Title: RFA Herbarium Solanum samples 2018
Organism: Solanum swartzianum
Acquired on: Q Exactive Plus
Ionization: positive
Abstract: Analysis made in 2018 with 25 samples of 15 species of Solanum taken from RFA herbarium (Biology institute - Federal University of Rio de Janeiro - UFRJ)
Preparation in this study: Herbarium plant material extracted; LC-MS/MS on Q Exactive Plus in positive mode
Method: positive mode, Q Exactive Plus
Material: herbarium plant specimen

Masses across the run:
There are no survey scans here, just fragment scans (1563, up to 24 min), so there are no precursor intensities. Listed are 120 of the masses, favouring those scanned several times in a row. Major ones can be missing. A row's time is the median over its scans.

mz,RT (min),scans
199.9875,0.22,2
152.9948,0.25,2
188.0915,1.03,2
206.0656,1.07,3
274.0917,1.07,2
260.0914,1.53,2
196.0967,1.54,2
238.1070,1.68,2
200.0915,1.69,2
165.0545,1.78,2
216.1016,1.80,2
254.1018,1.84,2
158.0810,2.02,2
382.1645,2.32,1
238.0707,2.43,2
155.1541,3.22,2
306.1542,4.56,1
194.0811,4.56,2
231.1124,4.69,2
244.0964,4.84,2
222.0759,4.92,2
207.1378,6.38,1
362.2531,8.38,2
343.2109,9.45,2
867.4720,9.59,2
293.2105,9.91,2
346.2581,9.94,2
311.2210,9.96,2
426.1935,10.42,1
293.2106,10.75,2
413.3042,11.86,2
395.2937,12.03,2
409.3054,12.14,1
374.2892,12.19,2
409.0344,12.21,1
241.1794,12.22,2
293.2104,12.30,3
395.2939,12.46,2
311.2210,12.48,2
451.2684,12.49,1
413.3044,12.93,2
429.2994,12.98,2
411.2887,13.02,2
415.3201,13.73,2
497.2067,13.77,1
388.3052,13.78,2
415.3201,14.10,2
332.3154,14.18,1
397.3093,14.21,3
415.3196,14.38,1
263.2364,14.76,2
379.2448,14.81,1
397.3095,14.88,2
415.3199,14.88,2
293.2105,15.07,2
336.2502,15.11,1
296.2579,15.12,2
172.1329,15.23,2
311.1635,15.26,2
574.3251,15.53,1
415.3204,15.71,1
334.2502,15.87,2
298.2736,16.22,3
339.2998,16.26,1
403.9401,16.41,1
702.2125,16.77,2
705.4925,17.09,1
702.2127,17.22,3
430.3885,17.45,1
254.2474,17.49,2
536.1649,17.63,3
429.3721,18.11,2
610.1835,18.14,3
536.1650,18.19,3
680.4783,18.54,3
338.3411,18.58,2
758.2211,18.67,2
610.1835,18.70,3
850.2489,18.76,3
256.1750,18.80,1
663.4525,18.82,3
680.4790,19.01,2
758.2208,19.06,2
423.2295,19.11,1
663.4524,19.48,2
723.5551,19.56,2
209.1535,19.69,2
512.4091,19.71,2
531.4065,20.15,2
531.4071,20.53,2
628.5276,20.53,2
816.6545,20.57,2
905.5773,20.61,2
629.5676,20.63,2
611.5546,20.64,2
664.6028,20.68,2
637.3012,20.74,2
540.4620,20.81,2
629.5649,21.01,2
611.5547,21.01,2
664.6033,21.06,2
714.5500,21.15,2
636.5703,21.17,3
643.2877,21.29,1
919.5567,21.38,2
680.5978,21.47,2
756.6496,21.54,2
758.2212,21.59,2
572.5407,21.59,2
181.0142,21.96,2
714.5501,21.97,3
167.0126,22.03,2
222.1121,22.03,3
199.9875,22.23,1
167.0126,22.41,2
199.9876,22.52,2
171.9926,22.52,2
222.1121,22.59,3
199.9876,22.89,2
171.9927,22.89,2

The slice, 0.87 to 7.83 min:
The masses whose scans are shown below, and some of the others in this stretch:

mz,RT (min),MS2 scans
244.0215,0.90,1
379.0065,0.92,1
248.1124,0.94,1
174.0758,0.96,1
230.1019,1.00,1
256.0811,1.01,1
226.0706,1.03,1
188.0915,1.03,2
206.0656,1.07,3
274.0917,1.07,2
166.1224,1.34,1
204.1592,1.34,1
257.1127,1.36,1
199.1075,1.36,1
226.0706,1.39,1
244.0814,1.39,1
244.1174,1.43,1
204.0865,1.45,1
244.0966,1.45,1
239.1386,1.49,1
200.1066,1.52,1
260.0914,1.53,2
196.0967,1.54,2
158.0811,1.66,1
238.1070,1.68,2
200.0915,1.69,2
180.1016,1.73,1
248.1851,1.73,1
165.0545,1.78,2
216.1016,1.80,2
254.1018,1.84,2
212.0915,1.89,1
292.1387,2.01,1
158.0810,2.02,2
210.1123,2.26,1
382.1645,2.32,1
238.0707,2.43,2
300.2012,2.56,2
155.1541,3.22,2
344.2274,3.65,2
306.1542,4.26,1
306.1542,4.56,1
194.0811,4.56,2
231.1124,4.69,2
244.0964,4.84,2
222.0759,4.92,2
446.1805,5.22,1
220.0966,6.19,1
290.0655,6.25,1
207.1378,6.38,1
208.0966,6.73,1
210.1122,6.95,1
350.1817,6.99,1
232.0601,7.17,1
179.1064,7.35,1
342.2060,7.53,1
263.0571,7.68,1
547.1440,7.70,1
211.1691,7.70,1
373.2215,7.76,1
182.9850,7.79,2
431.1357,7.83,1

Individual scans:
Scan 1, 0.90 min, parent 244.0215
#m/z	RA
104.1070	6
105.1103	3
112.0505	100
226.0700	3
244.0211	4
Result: Composition C7H11KNO6+; not identified further. This ion alone may not settle the call.

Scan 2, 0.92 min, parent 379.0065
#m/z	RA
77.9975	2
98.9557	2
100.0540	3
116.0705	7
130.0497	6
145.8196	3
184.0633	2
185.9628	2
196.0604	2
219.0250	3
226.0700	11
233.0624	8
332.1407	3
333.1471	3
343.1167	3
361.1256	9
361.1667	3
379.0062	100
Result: Fragments with one fitting formula: 130.0497 C5H8NO3+, 116.0705 C5H10NO2+.

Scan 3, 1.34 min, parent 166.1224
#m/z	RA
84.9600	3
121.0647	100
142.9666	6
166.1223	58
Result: Composition C10H16NO+; not identified further.
Peak assignments: 166.1223 C10H16NO+ (precursor); 121.0647 C8H9O+ loss of C2H7N

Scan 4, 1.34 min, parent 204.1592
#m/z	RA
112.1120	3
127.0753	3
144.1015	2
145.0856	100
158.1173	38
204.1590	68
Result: Composition C10H22NO3+; not identified further.
Peak assignments: 204.1590 C10H22NO3+ (precursor); 158.1173 C8H16NO2+ loss of C2H6O; 145.0856 C7H13O3+ loss of C3H9N

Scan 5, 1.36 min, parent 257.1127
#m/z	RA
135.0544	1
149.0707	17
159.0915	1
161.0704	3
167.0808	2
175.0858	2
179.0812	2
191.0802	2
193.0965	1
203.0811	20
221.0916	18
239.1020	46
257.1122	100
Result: Ion C11H17N2O5+, likely [M+H]+ of C11H16N2O5; structure open.
Peak assignments: 257.1122 C11H17N2O5+ (precursor); 239.1020 C11H15N2O4+ loss of H2O; 221.0916 C11H13N2O3+ loss of 2 H2O; 203.0811 C11H11N2O2+ loss of 3 H2O; 175.0858 C10H11N2O+; 167.0808 C8H11N2O2+ loss of C3H6O3; 161.0704 C9H9N2O+; 149.0707 C8H9N2O+

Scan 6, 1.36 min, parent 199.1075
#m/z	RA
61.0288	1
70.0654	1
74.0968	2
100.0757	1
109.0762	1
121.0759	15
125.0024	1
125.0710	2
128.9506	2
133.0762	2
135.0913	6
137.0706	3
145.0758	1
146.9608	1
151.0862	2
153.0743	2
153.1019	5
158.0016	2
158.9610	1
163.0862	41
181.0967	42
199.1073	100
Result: Ion C9H15N2O3+, likely [M+H]+ of C9H14N2O3; structure open. Likely class: Diazines.
Structure candidates for C9H14N2O3 [M+H]+, most likely first: 2-Methyl-3-(2',3',4'-trihydroxybutyl)pyrazine, Cc1nccnc1CC(O)C(O)CO 0.26; 4-(6-methylpyrazin-2-yl)butane-1,2,3-triol, Cc1cncc(CC(O)C(O)CO)n1 0.22; none of these 0.52
Peak assignments: 199.1073 C9H15N2O3+ (precursor); 181.0967 C9H13N2O2+ loss of H2O; 163.0862 C9H11N2O+ loss of 2 H2O; 153.1019 C8H13N2O+ loss of CH2O2; 151.0862 C8H11N2O+ loss of CH4O2; 137.0706 C7H9N2O+ loss of C2H6O2; 135.0913 C8H11N2+ loss of CH2O2 + H2O; 125.0710 C6H9N2O+ loss of C3H6O2; 121.0759 C7H9N2+ loss of C2H6O3; 74.0968 C4H12N+

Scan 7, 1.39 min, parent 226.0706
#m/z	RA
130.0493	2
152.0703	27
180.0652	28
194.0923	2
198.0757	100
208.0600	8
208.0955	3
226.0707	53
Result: Composition C10H12NO5+; not identified further.
Peak assignments: 226.0707 C10H12NO5+ (precursor); 208.0600 C10H10NO4+ loss of H2O; 198.0757 C9H12NO4+ loss of CO; 180.0652 C9H10NO3+ loss of CH2O2; 152.0703 C8H10NO2+ loss of C2H2O3

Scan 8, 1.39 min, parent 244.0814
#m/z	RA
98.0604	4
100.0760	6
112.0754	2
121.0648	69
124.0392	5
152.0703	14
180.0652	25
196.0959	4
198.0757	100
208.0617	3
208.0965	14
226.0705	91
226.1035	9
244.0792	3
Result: Ion C10H14NO6+, likely [M+H]+ of C10H13NO6; structure open.
Peak assignments: 244.0792 C10H14NO6+ (precursor); 226.0705 C10H12NO5+ loss of H2O; 198.0757 C9H12NO4+ loss of CH2O2; 180.0652 C9H10NO3+ loss of CH2O2 + H2O; 152.0703 C8H10NO2+ loss of C2H4O4; 124.0392 C6H6NO2+; 121.0648 C8H9O+; 100.0760 C5H10NO+; 98.0604 C5H8NO+

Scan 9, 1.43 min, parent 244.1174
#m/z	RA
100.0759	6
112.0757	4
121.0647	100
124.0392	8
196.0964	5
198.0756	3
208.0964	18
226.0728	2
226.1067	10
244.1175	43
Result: Tentative composition C11H18NO5+.
Peak assignments: 244.1175 C11H18NO5+ (precursor); 226.1067 C11H16NO4+ loss of H2O; 208.0964 C11H14NO3+ loss of 2 H2O; 196.0964 C10H14NO3+ loss of CH4O2; 124.0392 C6H6NO2+; 121.0647 C8H9O+; 112.0757 C6H10NO+; 100.0759 C5H10NO+

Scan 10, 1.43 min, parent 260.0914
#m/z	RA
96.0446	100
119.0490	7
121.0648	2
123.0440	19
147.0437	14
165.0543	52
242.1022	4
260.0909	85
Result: Ion C14H14NO4+, likely [M]+ of C14H14NO4; structure open.
Structure candidates for C14H14NO4 [M]+, most likely first: O=C(O)C(Cc1ccc(O)cc1)[n+]1cccc(O)c1 (in silico) 0.21; none of these 0.79
Peak assignments: 260.0909 C14H14NO4+ (precursor); 165.0543 C9H9O3+ loss of C5H5NO; 147.0437 C9H7O2+; 123.0440 C7H7O2+; 119.0490 C8H7O+; 96.0446 C5H6NO+

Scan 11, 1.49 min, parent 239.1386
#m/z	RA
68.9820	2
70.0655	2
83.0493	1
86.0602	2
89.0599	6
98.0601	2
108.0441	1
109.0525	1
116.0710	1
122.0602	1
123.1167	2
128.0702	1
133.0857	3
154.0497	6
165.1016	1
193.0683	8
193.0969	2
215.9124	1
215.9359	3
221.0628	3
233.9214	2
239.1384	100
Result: Tentative composition C12H19N2O3+. This spectrum alone may not be enough to confirm it.
Structure candidates for C12H18N2O3 [M+H]+, most likely first: O=C1CCCN1CC(=O)N1CC(O)(C2CC2)C1 0.19; none of these 0.81
Peak assignments: 239.1384 C12H19N2O3+ (precursor); 193.0969 C10H13N2O2+ loss of C2H6O; 165.1016 C9H13N2O+ loss of C3H6O2; 154.0497 C7H8NO3+ loss of C5H11N; 128.0702 C6H10NO2+; 123.1167 C9H15+; 122.0602 C7H8NO+; 116.0710 C5H10NO2+; 109.0525 C6H7NO+•; 108.0441 C6H6NO+; 98.0601 C5H8NO+; 86.0602 C4H8NO+; 83.0493 C5H7O+; 70.0655 C4H8N+

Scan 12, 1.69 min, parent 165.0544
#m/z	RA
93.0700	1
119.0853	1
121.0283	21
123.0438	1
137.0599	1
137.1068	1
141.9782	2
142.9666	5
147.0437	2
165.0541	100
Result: Composition C9H9O3+; not identified further.
Peak assignments: 165.0541 C9H9O3+ (precursor); 147.0437 C9H7O2+ loss of H2O; 121.0283 C7H5O2+ loss of C2H4O; 93.0700 C7H9+ loss of C2O3

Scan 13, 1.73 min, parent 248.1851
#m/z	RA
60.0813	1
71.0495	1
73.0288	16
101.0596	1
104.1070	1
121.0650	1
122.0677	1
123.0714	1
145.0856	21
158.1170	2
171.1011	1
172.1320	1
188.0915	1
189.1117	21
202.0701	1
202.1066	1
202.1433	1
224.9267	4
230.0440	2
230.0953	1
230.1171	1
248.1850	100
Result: Tentative composition C12H26NO4+.
Peak assignments: 248.1850 C12H26NO4+ (precursor); 202.1433 C10H20NO3+ loss of C2H6O; 189.1117 C9H17O4+ loss of C3H9N; 172.1320 C9H18NO2+ loss of C3H8O2; 171.1011 C9H15O3+; 158.1170 C8H16NO2+ loss of C4H10O2; 145.0856 C7H13O3+; 104.1070 C5H14NO+; 73.0288 C3H5O2+; 60.0813 C3H10N+

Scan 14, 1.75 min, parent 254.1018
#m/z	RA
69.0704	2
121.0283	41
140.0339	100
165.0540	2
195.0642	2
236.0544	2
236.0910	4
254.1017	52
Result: Ion C12H16NO5+, likely [M+H]+ of C12H15NO5; structure open.
Structure candidates for C12H15NO5 [M+H]+, most likely first: O=C(O)CCCCCOC(=O)c1cccnc1O (in silico) 0.04; CC(C)CC(OC(=O)c1cccnc1O)C(=O)O (in silico) 0.04; CC(CCCC(=O)O)OC(=O)c1cccnc1O (in silico) 0.03; none of these 0.89
Peak assignments: 254.1017 C12H16NO5+ (precursor); 236.0910 C12H14NO4+ loss of H2O; 140.0339 C6H6NO3+; 121.0283 C7H5O2+

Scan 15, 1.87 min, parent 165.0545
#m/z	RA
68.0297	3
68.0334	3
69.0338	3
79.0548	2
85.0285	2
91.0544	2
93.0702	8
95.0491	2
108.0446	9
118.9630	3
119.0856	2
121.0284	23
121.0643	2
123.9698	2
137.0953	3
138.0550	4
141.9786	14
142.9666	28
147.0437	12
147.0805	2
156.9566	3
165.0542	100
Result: Tentative composition C9H9O3+.

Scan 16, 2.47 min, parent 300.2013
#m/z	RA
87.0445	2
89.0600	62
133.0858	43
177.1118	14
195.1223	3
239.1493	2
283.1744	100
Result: [M+NH4]+ of C12H26O7: Hexaethylene glycol, OCCOCCOCCOCCOCCOCCO.
Structure candidates for C12H26O7 [M+NH4]+, most likely first: Hexaethylene glycol, OCCOCCOCCOCCOCCOCCO 0.94; none of these 0.06
Peak assignments: 283.1744 C12H27O7+ loss of NH3; 133.0858 C6H13O3+ (piece *CCOCCOCCO); 89.0600 C4H9O2+ (piece *CCOCCO)

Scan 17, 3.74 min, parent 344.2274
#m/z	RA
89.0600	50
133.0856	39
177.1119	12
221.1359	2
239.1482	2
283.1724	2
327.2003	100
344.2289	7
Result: [M+NH4]+ of C14H30O8: heptaethylene glycol, OCCOCCOCCOCCOCCOCCOCCO.
Structure candidates for C14H30O8 [M+NH4]+, most likely first: heptaethylene glycol, OCCOCCOCCOCCOCCOCCOCCO 0.94; none of these 0.06
Peak assignments: 344.2289 C14H34NO8+ (precursor); 327.2003 C14H31O8+ loss of NH3; 177.1119 C8H17O4+ (piece *CCOCCOCCOCCO); 133.0856 C6H13O3+ (piece *CCOCCOCCO); 89.0600 C4H9O2+ (piece *CCOCCO)

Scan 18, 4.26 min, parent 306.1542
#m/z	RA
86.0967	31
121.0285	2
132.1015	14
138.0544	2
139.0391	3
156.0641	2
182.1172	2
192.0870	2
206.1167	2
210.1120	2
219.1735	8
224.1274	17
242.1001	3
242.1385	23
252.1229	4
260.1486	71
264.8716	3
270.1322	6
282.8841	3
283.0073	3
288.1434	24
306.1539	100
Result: Ion C13H24NO7+, likely [M+H]+ of C13H23NO7; structure open. Likely class: Carboxylic acids and derivatives.
Structure candidates for C13H23NO7 [M+H]+, most likely first: CCC(C)C(NC(=O)C1(O)CC(O)C(O)C(O)C1)C(=O)O 0.21; CC(C)CC(NC(=O)C1(O)CC(O)C(O)C(O)C1)C(=O)O (in silico) 0.05; none of these 0.74
Peak assignments: 306.1539 C13H24NO7+ (precursor); 288.1434 C13H22NO6+ loss of H2O; 260.1486 C12H22NO5+ loss of CH2O2; 252.1229 C13H18NO4+ loss of 3 H2O; 242.1385 C12H20NO4+ loss of CH2O2 + H2O; 224.1274 C12H18NO3+; 139.0391 C7H7O3+; 132.1015 C6H14NO2+; 86.0967 C5H12N+

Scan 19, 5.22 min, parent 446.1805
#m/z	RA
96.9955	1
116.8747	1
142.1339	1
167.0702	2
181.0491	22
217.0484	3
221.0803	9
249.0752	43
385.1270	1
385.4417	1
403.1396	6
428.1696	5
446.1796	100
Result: Tentative composition C23H28NO8+.
Peak assignments: 446.1796 C23H28NO8+ (precursor); 428.1696 C23H26NO7+ loss of H2O; 249.0752 C13H13O5+; 221.0803 C12H13O4+; 217.0484 C12H9O4+; 181.0491 C9H9O4+; 167.0702 C9H11O3+

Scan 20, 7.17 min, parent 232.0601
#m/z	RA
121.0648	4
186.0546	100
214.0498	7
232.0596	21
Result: Ion C12H10NO4+, likely [M+H]+ of C12H9NO4; structure open.
Structure candidates for C12H9NO4 [M+H]+, most likely first: 9H-carbazole-1,2,6,7-tetrol, Oc1cc2[nH]c3c(O)c(O)ccc3c2cc1O 0.12; 2-(4-nitronaphthalen-1-yl)acetic acid, O=C(O)Cc1ccc([N+](=O)[O-])c2ccccc12 0.08; 2-(1,3-dioxoisoindol-2-yl)but-2-enoic acid, CC=C(C(=O)O)N1C(=O)c2ccccc2C1=O 0.04; none of these 0.76
Peak assignments: 232.0596 C12H10NO4+ (precursor); 214.0498 C12H8NO3+ loss of H2O; 186.0546 C11H8NO2+ loss of CH2O2

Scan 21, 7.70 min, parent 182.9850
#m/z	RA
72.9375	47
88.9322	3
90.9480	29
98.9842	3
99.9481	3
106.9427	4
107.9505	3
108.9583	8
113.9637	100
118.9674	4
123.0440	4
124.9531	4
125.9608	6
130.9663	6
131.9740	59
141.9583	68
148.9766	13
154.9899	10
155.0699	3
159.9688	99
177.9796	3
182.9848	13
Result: Likely inorganic or metal-containing ion.

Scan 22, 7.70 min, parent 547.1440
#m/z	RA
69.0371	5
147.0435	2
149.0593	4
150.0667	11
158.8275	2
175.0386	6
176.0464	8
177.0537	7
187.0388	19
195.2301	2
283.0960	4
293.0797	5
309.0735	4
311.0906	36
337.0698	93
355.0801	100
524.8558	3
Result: Ion C26H27O13+, likely [M+H]+ of C26H26O13; structure open.
Peak assignments: 355.0801 C19H15O7+; 337.0698 C19H13O6+; 311.0906 C18H15O5+; 293.0797 C18H13O4+; 187.0388 C11H7O3+; 177.0537 C10H9O3+; 175.0386 C10H7O3+; 150.0667 C9H10O2+•; 149.0593 C9H9O2+

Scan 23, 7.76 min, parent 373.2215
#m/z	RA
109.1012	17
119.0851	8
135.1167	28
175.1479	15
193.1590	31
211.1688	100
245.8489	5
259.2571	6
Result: Tentatively CC1=C(CCC(C)OC2OC(CO)C(O)C(O)C2O)C(C)(C)CC(=O)C1 or a related isomer (C19H32O7, [M+H]+).
Peak assignments: 211.1688 C13H23O2+; 193.1590 C13H21O+; 175.1479 C13H19+; 135.1167 C10H15+; 119.0851 C9H11+; 109.1012 C8H13+

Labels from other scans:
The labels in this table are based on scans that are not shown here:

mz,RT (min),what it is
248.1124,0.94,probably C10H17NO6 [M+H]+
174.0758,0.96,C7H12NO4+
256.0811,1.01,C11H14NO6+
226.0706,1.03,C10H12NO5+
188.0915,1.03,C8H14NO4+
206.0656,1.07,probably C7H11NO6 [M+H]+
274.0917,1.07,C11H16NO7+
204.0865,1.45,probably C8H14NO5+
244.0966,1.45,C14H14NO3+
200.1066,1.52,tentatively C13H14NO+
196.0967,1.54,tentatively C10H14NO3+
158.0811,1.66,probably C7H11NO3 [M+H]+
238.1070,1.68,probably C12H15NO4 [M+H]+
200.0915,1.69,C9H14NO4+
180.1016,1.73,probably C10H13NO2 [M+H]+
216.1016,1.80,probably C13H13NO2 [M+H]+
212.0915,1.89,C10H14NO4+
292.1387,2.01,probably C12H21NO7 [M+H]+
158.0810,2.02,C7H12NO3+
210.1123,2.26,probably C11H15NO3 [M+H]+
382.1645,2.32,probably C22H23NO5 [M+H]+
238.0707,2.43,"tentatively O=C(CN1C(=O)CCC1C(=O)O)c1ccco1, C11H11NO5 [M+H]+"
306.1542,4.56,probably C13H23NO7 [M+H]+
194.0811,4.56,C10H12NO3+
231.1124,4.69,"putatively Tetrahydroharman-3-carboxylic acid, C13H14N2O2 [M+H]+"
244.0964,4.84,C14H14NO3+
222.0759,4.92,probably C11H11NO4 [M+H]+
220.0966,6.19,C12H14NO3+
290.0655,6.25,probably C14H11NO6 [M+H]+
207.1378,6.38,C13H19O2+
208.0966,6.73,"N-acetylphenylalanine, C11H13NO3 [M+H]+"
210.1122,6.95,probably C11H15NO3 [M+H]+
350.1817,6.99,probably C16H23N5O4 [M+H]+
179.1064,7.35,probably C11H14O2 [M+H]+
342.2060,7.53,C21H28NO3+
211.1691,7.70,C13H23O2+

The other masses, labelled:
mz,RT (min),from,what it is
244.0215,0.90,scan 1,probably C7H11KNO6+
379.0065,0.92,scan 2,unlabelled
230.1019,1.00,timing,probably [M+H-H2O]+ of the molecule that gives 248.1124 (C10H17NO6)
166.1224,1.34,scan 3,C10H16NO+
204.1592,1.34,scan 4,C10H22NO3+
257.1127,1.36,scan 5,probably C11H16N2O5 [M+H]+
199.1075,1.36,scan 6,probably C9H14N2O3 [M+H]+
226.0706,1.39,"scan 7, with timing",probably [M+H-H2O]+ of the molecule that gives 244.0814 (C10H13NO6)
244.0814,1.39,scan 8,probably C10H13NO6 [M+H]+
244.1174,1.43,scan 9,tentatively C11H18NO5+
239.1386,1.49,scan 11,tentatively C12H19N2O3+
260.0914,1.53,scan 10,probably C14H14NO4 [M]+
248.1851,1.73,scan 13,tentatively C12H26NO4+
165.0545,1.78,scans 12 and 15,C9H9O3+
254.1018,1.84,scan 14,probably C12H15NO5 [M+H]+
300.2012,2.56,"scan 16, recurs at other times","Hexaethylene glycol, C12H26O7 [M+NH4]+, usually a lab contaminant (perhaps background, or a peak's tail)"
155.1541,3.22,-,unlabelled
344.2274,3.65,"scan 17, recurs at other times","heptaethylene glycol, C14H30O8 [M+NH4]+, usually a lab contaminant (perhaps background, or a peak's tail)"
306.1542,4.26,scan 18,probably C13H23NO7 [M+H]+
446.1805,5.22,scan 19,tentatively C23H28NO8+
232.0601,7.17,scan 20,probably C12H9NO4 [M+H]+
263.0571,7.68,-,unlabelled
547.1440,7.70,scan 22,probably C26H26O13 [M+H]+
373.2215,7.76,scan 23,"tentatively CC1=C(CCC(C)OC2OC(CO)C(O)C(O)C2O)C(C)(C)CC(=O)C1 or an isomer, C19H32O7 [M+H]+"
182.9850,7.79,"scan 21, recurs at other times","probably an inorganic or metal-containing ion (perhaps background, or a peak's tail)"
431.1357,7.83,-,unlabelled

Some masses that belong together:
- At 0.94 min, 2 masses probably come from one molecule, C10H17NO6: 248.1124 [M+H]+ and 230.1019 [M+H-H2O]+.
- At 1.39 min, 2 masses probably come from one molecule, C10H13NO6: 244.0814 [M+H]+ and 226.0706 [M+H-H2O]+.